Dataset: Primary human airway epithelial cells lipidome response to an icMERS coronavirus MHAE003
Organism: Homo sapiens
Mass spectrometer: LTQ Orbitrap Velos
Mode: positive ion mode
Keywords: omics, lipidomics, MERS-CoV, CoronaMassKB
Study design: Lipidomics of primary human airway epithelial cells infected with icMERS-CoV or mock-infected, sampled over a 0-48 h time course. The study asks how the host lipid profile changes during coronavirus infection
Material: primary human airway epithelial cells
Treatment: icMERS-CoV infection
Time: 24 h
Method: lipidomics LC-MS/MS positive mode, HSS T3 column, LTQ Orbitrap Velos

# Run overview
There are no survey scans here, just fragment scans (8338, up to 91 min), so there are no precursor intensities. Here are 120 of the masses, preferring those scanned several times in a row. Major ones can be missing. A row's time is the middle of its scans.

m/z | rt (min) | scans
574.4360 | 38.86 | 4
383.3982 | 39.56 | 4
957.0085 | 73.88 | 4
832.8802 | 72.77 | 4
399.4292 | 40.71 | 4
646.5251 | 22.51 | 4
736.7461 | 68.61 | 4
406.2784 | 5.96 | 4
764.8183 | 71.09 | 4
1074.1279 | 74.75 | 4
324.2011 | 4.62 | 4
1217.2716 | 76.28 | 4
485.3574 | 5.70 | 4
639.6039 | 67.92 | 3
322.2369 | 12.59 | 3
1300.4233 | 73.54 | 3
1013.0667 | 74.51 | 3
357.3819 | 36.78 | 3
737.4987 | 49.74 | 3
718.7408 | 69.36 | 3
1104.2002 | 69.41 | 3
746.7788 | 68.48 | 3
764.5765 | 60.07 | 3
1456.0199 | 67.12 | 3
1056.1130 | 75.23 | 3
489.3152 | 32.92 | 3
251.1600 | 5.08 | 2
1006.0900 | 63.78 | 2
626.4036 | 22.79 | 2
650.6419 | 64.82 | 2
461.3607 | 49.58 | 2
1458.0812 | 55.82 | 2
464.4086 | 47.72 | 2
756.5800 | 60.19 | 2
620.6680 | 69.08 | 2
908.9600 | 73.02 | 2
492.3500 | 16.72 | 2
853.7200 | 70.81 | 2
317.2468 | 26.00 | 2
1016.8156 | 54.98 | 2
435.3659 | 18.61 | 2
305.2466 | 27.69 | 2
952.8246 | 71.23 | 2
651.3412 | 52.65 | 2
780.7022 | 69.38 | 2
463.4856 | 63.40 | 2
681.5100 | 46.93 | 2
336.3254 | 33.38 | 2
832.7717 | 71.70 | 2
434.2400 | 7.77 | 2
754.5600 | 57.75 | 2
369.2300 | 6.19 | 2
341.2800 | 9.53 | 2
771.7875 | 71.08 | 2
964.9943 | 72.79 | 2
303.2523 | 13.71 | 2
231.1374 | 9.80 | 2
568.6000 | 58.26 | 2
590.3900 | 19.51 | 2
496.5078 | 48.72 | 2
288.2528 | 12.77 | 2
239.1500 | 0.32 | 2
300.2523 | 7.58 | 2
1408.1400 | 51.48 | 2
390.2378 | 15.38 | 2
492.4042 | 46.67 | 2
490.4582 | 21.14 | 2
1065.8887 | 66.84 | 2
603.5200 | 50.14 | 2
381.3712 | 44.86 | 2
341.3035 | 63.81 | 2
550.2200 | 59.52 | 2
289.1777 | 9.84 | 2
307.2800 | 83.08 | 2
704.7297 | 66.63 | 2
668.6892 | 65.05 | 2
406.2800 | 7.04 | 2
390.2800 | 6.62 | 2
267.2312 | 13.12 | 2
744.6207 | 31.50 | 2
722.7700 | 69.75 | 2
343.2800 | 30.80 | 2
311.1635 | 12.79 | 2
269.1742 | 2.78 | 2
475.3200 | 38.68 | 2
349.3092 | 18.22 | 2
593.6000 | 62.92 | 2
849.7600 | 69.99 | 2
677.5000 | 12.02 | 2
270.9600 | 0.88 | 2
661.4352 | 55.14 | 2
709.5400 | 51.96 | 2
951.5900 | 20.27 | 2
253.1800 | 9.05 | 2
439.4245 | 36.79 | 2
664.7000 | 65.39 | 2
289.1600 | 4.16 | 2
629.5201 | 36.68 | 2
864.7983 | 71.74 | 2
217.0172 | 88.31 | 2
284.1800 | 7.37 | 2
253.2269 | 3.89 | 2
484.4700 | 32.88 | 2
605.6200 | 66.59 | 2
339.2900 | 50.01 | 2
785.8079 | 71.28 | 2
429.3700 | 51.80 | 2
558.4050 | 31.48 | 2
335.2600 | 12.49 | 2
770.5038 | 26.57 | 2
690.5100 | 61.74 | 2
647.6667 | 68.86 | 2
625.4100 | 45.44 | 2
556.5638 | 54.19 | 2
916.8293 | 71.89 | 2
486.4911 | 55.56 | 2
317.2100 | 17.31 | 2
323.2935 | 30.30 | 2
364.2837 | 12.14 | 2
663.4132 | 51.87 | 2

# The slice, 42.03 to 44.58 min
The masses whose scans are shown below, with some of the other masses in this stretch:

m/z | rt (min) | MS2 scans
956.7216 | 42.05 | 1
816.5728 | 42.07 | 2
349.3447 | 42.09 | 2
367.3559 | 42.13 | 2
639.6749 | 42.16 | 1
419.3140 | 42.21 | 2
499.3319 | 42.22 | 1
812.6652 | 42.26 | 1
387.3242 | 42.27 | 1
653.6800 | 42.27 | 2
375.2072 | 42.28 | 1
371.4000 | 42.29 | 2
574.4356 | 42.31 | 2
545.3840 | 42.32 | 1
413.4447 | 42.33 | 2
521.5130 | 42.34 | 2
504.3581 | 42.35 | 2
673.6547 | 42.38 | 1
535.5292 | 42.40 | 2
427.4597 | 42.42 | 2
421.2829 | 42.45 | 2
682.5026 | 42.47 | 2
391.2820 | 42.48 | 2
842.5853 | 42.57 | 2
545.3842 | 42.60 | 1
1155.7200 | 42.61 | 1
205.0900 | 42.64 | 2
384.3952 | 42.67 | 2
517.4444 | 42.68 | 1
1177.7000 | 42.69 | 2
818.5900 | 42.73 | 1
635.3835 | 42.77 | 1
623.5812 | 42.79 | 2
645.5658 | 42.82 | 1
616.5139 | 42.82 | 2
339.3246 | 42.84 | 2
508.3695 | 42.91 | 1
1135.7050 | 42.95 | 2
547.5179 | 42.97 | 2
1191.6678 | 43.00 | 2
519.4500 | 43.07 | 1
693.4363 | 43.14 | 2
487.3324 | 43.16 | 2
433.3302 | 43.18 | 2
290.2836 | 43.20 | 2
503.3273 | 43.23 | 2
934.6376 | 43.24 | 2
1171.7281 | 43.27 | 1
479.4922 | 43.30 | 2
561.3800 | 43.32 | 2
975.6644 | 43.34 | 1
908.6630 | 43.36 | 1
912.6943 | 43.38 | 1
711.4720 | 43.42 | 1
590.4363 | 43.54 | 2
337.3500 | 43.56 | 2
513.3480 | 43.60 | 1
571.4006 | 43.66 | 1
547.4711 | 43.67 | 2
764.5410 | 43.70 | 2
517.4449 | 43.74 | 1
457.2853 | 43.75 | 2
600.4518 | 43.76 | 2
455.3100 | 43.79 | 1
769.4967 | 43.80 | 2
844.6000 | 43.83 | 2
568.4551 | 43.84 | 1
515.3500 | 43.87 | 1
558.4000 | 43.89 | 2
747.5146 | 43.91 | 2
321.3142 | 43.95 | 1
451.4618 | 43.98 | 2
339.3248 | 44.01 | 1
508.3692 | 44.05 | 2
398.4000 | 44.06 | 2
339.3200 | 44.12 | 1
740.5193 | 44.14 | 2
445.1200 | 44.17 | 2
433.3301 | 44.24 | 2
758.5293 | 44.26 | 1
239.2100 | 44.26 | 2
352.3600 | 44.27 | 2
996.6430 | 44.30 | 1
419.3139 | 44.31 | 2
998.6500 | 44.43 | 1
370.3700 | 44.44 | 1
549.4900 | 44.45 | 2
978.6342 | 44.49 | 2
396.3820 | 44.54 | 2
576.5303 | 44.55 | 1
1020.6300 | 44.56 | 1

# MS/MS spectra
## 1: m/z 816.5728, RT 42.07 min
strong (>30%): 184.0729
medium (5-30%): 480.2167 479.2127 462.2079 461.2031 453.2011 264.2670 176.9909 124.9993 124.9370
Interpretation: Assigned ions: 264.2670 C18H34N+, 184.0729 C5H15NO4P+, 124.9993 C2H6O4P+. Likely the lipid PC 36:3;O2 (C44H82NO10P, [M+H]+). (p = 0.75)

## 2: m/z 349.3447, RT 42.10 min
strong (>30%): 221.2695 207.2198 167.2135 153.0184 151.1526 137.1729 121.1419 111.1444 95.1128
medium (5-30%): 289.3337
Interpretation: Composition C24H45O+; not identified further. A better scan would help confirm this. Much of the strong signal is not assigned to this ion.

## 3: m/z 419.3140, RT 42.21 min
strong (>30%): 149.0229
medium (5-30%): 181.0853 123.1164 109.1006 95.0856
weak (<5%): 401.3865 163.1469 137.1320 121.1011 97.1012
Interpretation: Assigned product ions: 149.0229 C8H5O3+, 123.1164 C9H15+. Likely formula C26H42O4 ([M+H]+, ion C26H43O4+). (p = 0.83) Class: Benzene and substituted derivatives.

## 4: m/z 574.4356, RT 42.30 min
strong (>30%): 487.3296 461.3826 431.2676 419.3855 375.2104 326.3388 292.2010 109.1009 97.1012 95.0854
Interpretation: Fragments with one fitting formula: 109.1009 C8H13+, 97.1012 C7H13+, 95.0854 C7H11+.

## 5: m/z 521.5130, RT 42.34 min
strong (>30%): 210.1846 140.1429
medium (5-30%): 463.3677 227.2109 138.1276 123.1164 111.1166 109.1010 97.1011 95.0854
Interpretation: Fragments with one fitting formula: 140.1429 C9H18N+, 123.1164 C9H15+, 109.1010 C8H13+, 97.1011 C7H13+, 95.0854 C7H11+. Tentative formulas, best first: C32H65N4O+ 0.13.

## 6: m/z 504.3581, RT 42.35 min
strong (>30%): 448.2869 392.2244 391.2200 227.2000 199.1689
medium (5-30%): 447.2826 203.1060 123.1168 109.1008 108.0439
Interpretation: Fragments with one fitting formula: 123.1168 C9H15+, 109.1008 C8H13+.

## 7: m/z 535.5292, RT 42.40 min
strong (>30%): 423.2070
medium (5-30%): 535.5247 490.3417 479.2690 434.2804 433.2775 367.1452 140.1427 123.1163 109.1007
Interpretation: Fragments with one fitting formula: 140.1427 C9H18N+, 123.1163 C9H15+, 109.1007 C8H13+.

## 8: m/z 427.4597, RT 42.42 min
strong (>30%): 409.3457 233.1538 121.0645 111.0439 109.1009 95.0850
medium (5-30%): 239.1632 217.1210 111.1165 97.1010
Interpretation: Fragments with one fitting formula: 111.1165 C8H15+, 109.1009 C8H13+, 97.1010 C7H13+, 95.0850 C7H11+.

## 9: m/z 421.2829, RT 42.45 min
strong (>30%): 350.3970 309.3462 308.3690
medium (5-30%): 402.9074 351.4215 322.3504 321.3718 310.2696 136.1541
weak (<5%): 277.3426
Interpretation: Tentative composition C27H37N2O2+. A better scan would help confirm this.

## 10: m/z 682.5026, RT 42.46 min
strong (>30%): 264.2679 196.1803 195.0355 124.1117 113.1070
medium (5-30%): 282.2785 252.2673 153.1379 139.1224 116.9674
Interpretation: Fragments with one fitting formula: 153.1379 C9H17N2+, 139.1224 C8H15N2+, 124.1117 C8H14N+, 113.1070 C6H13N2+.

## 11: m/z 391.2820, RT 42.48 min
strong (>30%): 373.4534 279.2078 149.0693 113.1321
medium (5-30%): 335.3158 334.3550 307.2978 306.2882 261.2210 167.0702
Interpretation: Tentative composition C24H39O4+. A better scan would help confirm this. Much of the strong signal is not assigned to this ion.

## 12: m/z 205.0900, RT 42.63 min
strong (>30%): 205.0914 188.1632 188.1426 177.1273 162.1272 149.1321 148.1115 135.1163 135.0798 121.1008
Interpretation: Not annotated.

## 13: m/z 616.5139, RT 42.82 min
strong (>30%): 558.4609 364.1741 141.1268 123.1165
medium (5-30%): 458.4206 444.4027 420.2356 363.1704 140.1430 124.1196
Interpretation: Fragments with one fitting formula: 140.1430 C9H18N+, 123.1165 C9H15+.

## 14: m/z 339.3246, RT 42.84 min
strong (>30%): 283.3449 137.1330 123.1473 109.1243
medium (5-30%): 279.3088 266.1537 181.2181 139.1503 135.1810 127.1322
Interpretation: Composition C22H43O2+; not identified further. Much of the strong signal is not assigned to this ion.

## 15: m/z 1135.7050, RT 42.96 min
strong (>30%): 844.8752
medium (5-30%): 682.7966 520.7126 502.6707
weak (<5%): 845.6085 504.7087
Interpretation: Tentative composition C57H103N2O20+. A better scan would help confirm this. Much of the strong signal is not assigned to this ion.

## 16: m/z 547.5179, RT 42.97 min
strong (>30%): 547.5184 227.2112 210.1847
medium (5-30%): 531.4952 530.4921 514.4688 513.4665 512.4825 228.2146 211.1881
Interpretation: Neutral losses: NH3 to 530.4921. Tentative formulas, best first: C35H67N2O2+ 0.72. Assuming C35H67N2O2+: assigned product ions: 530.4921 C35H64NO2+, 227.2112 C13H27N2O+, 210.1847 C13H24NO+.

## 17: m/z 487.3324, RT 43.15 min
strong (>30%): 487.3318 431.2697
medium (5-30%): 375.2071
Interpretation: Neutral losses: C4H8 to 431.2697. Tentative formulas, best first: C30H48O3P+ 0.14.

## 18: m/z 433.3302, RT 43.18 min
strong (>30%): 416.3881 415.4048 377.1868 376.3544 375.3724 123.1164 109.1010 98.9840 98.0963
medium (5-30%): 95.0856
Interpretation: Tentative composition C27H45O4+. A better scan would help confirm this.

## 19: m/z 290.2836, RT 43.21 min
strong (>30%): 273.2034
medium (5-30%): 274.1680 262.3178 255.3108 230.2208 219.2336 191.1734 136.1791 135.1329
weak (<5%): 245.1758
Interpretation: Tentative composition C20H36N+. Much of the strong signal is not assigned to this ion.

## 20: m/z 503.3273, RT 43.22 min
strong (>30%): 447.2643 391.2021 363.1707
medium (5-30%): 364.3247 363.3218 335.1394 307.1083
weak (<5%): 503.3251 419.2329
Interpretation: Neutral losses: C4H8 to 447.2643. Assigned product ions: 447.2643 C26H40O4P+, 391.2021 C22H32O4P+, 363.1707 C20H28O4P+, 335.1394 C18H24O4P+, 307.1083 C16H20O4P+. [M+H]+ of C30H47O4P; best candidate, uncertain: bis(2,4-ditert-butylphenyl) ethyl phosphate, CCOP(=O)(Oc1ccc(C(C)(C)C)cc1C(C)(C)C)Oc1ccc(C(C)(C)C)cc1C(C)(C)C. (p = 0.64).
Ranked candidates for C30H47O4P [M+H]+:
- bis(2,4-ditert-butylphenyl) ethyl phosphate, CCOP(=O)(Oc1ccc(C(C)(C)C)cc1C(C)(C)C)Oc1ccc(C(C)(C)C)cc1C(C)(C)C 64%
- none of these 36%

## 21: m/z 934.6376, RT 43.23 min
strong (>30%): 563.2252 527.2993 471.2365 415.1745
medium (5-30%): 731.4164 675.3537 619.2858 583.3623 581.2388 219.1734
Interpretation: Assigned product ions: 471.2365 C27H35O7+, 415.1745 C23H27O7+. [M+NH4]+ of C56H84O10; best candidate, uncertain: CC(C)(C)c1cc(CCC(=O)OCC(CO)(COC(=O)CCc2cc(C(C)(C)C)c(O)c(C(C)(C)C)c2)COC(=O)CCc2cc(C(C)(C)C)c(O)c(C(C)(C)C)c2)cc(C(C)(C)C)c1O. (p = 0.69).
Ranked candidates for C56H84O10 [M+NH4]+:
- CC(C)(C)c1cc(CCC(=O)OCC(CO)(COC(=O)CCc2cc(C(C)(C)C)c(O)c(C(C)(C)C)c2)COC(=O)CCc2cc(C(C)(C)C)c(O)c(C(C)(C)C)c2)cc(C(C)(C)C)c1O 69%
- none of these 31%

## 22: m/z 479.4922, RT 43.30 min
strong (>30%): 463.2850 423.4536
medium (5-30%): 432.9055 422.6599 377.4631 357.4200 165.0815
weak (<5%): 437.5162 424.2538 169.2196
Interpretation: Likely formula C31H62N2O ([M+H]+, ion C31H63N2O+). A better scan would help confirm this. (p = 0.91).
Ranked candidates for C31H62N2O [M+H]+:
- CCCCCCCCCCCCCCCCCCCCCC(=O)NC1CC(C)(C)NC(C)(C)C1 (in silico) 20%
- none of these 80%

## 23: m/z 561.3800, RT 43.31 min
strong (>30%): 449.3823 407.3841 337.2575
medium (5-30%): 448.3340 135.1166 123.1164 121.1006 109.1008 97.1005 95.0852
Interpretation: Fragments with one fitting formula: 123.1164 C9H15+, 121.1006 C9H13+, 109.1008 C8H13+, 97.1005 C7H13+, 95.0852 C7H11+.

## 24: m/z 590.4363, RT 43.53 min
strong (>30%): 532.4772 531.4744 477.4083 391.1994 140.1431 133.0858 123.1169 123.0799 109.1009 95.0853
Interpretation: Fragments with one fitting formula: 140.1431 C9H18N+, 123.1169 C9H15+, 109.1009 C8H13+, 95.0853 C7H11+.

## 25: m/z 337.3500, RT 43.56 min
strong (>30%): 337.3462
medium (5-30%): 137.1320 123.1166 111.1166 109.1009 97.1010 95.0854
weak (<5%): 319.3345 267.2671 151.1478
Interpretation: Fragments with one fitting formula: 123.1166 C9H15+, 111.1166 C8H15+, 109.1009 C8H13+, 97.1010 C7H13+, 95.0854 C7H11+.

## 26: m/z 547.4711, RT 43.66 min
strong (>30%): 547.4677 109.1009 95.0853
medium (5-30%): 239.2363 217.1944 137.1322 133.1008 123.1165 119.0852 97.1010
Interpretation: Peaks explained: 123.1165 C9H15+, 119.0852 C9H11+, 109.1009 C8H13+, 95.0853 C7H11+. Tentative composition C35H63O4+.

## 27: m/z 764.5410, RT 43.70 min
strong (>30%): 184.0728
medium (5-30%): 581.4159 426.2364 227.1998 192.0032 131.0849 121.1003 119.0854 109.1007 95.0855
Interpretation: Fragments: 581.4159 C30H62O8P+, 227.1998 C14H27O2+, 184.0728 C5H15NO4P+, 119.0854 C9H11+, 109.1007 C8H13+, 95.0855 C7H11+. Likely formula C40H78NO10P ([M+H]+, ion C40H79NO10P+). (p = 0.77)

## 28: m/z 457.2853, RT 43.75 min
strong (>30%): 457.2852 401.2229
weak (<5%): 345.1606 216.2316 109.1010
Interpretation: Neutral losses: C4H8 to 401.2229. Tentative composition C28H42O3P+. A better scan would help confirm this. (p = 0.68).
Ranked candidates for C28H41O3P [M+H]+:
- CC(C)(C)c1cc(C(C)(C)C)c2op(O)oc3c(C(C)(C)C)cc(C(C)(C)C)cc3c2c1 17%
- none of these 83%

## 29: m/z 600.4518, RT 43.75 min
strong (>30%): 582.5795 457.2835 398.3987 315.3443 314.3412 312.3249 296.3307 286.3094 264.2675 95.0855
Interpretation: Fragments with one fitting formula: 95.0855 C7H11+.

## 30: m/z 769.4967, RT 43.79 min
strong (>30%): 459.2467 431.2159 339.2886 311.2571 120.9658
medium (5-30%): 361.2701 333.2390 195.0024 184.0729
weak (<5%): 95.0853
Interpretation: Peaks explained: 361.2701 C21H38NaO3+, 333.2390 C19H34NaO3+, 195.0024 C3H9NaO6P+. Tentative composition C40H75NaO10P+. (p = 0.69) Class: Glycerophospholipids.

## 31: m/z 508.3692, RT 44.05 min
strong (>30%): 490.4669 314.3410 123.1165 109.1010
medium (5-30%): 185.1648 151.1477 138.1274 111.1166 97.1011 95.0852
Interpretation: Fragments with one fitting formula: 138.1274 C9H16N+, 123.1165 C9H15+, 109.1010 C8H13+, 97.1011 C7H13+, 95.0852 C7H11+.

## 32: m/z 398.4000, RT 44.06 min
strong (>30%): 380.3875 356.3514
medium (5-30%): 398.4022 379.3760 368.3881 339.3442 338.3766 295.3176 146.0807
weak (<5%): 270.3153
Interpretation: Neutral losses: CH2O to 368.3881. Fragment formulas: 380.3875 C25H50NO+, 368.3881 C24H50NO+, 356.3514 C22H46NO2+, 338.3766 C23H48N+, 270.3153 C18H40N+. Tentative composition C25H52NO2+. (p = 0.57)

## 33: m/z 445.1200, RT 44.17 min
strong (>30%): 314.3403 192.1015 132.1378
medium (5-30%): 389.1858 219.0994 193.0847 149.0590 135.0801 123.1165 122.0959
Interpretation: Fragments with one fitting formula: 132.1378 C7H18NO+, 123.1165 C9H15+, 122.0959 C8H12N+.

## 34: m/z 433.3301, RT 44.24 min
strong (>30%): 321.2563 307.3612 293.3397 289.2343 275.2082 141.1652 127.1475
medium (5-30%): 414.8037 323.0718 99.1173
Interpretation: Fragment formulas: 321.2563 C24H33+, 127.1475 C9H19+. Tentative composition C27H45O4+. Much of the strong signal is not assigned to this ion.

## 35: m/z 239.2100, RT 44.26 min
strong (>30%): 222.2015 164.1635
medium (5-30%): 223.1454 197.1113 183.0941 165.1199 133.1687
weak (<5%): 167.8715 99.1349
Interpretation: Composition C14H27N2O+; not identified further. A better scan would help confirm this. Much of the strong signal is not assigned to this ion.

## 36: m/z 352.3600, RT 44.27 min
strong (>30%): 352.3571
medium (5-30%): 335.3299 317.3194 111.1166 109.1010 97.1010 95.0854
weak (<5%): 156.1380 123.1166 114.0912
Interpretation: Fragments with one fitting formula: 123.1166 C9H15+, 111.1166 C8H15+, 109.1010 C8H13+, 97.1010 C7H13+, 95.0854 C7H11+.

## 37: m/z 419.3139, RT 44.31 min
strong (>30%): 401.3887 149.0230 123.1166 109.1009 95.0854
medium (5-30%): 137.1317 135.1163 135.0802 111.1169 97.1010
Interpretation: Assigned ions: 149.0230 C8H5O3+, 123.1166 C9H15+, 111.1169 C8H15+, 109.1009 C8H13+, 97.1010 C7H13+, 95.0854 C7H11+. Tentative composition C26H43O4+. (p = 0.80)

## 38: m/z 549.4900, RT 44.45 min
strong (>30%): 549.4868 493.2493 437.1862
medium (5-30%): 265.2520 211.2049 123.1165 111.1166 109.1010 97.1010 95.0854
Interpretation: Fragments: 211.2049 C14H27O+, 109.1010 C8H13+, 95.0854 C7H11+. Tentative composition C35H65O4+. Much of the strong signal is not assigned to this ion.

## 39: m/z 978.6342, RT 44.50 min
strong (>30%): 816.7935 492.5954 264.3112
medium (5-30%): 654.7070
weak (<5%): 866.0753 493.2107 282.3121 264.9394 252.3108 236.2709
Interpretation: Composition C50H92NO17+; not identified further. A better scan would help confirm this. Much of the strong signal is not assigned to this ion.

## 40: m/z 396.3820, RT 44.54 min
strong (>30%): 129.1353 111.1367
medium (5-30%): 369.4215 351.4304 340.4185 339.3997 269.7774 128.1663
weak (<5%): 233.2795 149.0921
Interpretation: Tentative composition C25H50NO2+. A better scan would help confirm this. Much of the strong signal is not assigned to this ion.

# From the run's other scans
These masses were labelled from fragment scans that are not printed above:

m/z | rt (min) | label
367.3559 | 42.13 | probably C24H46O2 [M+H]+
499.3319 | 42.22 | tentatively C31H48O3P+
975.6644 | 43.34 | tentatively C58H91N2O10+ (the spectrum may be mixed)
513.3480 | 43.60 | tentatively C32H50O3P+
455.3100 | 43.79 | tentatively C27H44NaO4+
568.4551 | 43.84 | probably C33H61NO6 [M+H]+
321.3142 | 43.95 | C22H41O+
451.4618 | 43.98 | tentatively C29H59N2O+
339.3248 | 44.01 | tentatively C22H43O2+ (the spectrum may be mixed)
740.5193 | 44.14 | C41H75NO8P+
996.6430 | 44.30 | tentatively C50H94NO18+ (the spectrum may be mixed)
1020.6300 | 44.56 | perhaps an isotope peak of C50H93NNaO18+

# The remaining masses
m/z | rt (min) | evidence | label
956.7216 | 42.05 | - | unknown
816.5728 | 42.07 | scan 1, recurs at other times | likely PC 36:3;O2, C44H82NO10P [M+H]+ (perhaps background, or a peak's tail)
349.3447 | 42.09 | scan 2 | probably C24H45O+ (the spectrum may be mixed)
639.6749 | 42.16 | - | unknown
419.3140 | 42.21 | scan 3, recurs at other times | probably C26H42O4 [M+H]+ (perhaps background, or a peak's tail)
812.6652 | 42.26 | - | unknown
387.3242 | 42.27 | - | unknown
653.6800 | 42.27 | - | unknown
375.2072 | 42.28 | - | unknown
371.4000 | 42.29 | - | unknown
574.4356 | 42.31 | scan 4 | unknown
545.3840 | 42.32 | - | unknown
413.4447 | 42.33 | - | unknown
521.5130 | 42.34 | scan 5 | unknown
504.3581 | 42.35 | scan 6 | unknown
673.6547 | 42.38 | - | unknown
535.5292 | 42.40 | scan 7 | unknown
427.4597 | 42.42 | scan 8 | unknown
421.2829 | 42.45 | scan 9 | tentatively C27H37N2O2+
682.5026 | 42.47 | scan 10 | unknown
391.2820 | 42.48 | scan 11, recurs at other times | tentatively C24H39O4+ (the spectrum may be mixed) (perhaps background, or a peak's tail)
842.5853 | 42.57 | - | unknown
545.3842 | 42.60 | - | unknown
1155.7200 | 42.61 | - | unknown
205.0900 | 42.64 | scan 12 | unknown
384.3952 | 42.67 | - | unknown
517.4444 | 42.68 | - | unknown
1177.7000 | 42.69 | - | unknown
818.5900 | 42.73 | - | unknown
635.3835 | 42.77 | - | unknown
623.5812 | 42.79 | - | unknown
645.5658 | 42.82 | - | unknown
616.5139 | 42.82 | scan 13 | unknown
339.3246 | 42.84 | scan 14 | probably C22H43O2+ (the spectrum may be mixed)
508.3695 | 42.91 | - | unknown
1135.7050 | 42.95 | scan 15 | tentatively C57H103N2O20+ (the spectrum may be mixed)
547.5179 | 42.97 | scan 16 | unknown
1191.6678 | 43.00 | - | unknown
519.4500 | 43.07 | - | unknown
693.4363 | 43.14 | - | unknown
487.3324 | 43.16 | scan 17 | unknown
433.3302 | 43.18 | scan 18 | tentatively C27H45O4+
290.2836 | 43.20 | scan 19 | tentatively C20H36N+ (the spectrum may be mixed)
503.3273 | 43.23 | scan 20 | tentatively bis(2,4-ditert-butylphenyl) ethyl phosphate, C30H47O4P [M+H]+, usually a lab contaminant
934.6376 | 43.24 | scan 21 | tentatively CC(C)(C)c1cc(CCC(=O)OCC(CO)(COC(=O)CCc2cc(C(C)(C)C)c(O)c(C(C)(C)C)c2)COC(=O)CCc2cc(C(C)(C)C)c(O)c(C(C)(C)C)c2)cc(C(C)(C)C)c1O, C56H84O10 [M+NH4]+, usually a lab contaminant
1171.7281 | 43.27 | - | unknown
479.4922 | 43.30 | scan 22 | probably C31H62N2O [M+H]+
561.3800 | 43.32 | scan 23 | unknown
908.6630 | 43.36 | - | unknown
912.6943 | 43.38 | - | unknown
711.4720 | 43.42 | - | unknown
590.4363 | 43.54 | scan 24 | unknown
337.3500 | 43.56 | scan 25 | unknown
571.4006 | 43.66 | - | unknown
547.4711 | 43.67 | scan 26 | tentatively C35H63O4+
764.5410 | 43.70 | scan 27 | probably C40H78NO10P [M+H]+
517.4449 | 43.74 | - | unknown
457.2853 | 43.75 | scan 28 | tentatively C28H42O3P+
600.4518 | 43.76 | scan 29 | unknown
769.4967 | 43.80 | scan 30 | tentatively C40H75NaO10P+
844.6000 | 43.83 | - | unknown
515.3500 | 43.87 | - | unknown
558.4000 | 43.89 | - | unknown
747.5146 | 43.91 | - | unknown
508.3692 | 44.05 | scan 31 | unknown
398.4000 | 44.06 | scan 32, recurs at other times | tentatively C25H52NO2+ (perhaps background, or a peak's tail)
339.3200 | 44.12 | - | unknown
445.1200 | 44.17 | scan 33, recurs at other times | unknown (perhaps background, or a peak's tail)
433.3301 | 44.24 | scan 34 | tentatively C27H45O4+ (the spectrum may be mixed)
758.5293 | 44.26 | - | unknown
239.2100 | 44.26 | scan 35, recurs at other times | probably C14H27N2O+ (the spectrum may be mixed) (perhaps background, or a peak's tail)
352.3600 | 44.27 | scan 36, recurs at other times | unknown (perhaps background, or a peak's tail)
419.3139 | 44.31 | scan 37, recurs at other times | tentatively C26H43O4+ (perhaps background, or a peak's tail)
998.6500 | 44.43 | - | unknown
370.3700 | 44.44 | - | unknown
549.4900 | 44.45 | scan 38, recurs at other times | tentatively C35H65O4+ (the spectrum may be mixed) (perhaps background, or a peak's tail)
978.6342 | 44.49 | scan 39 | probably C50H92NO17+ (the spectrum may be mixed)
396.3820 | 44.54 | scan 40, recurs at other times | tentatively C25H50NO2+ (the spectrum may be mixed) (perhaps background, or a peak's tail)
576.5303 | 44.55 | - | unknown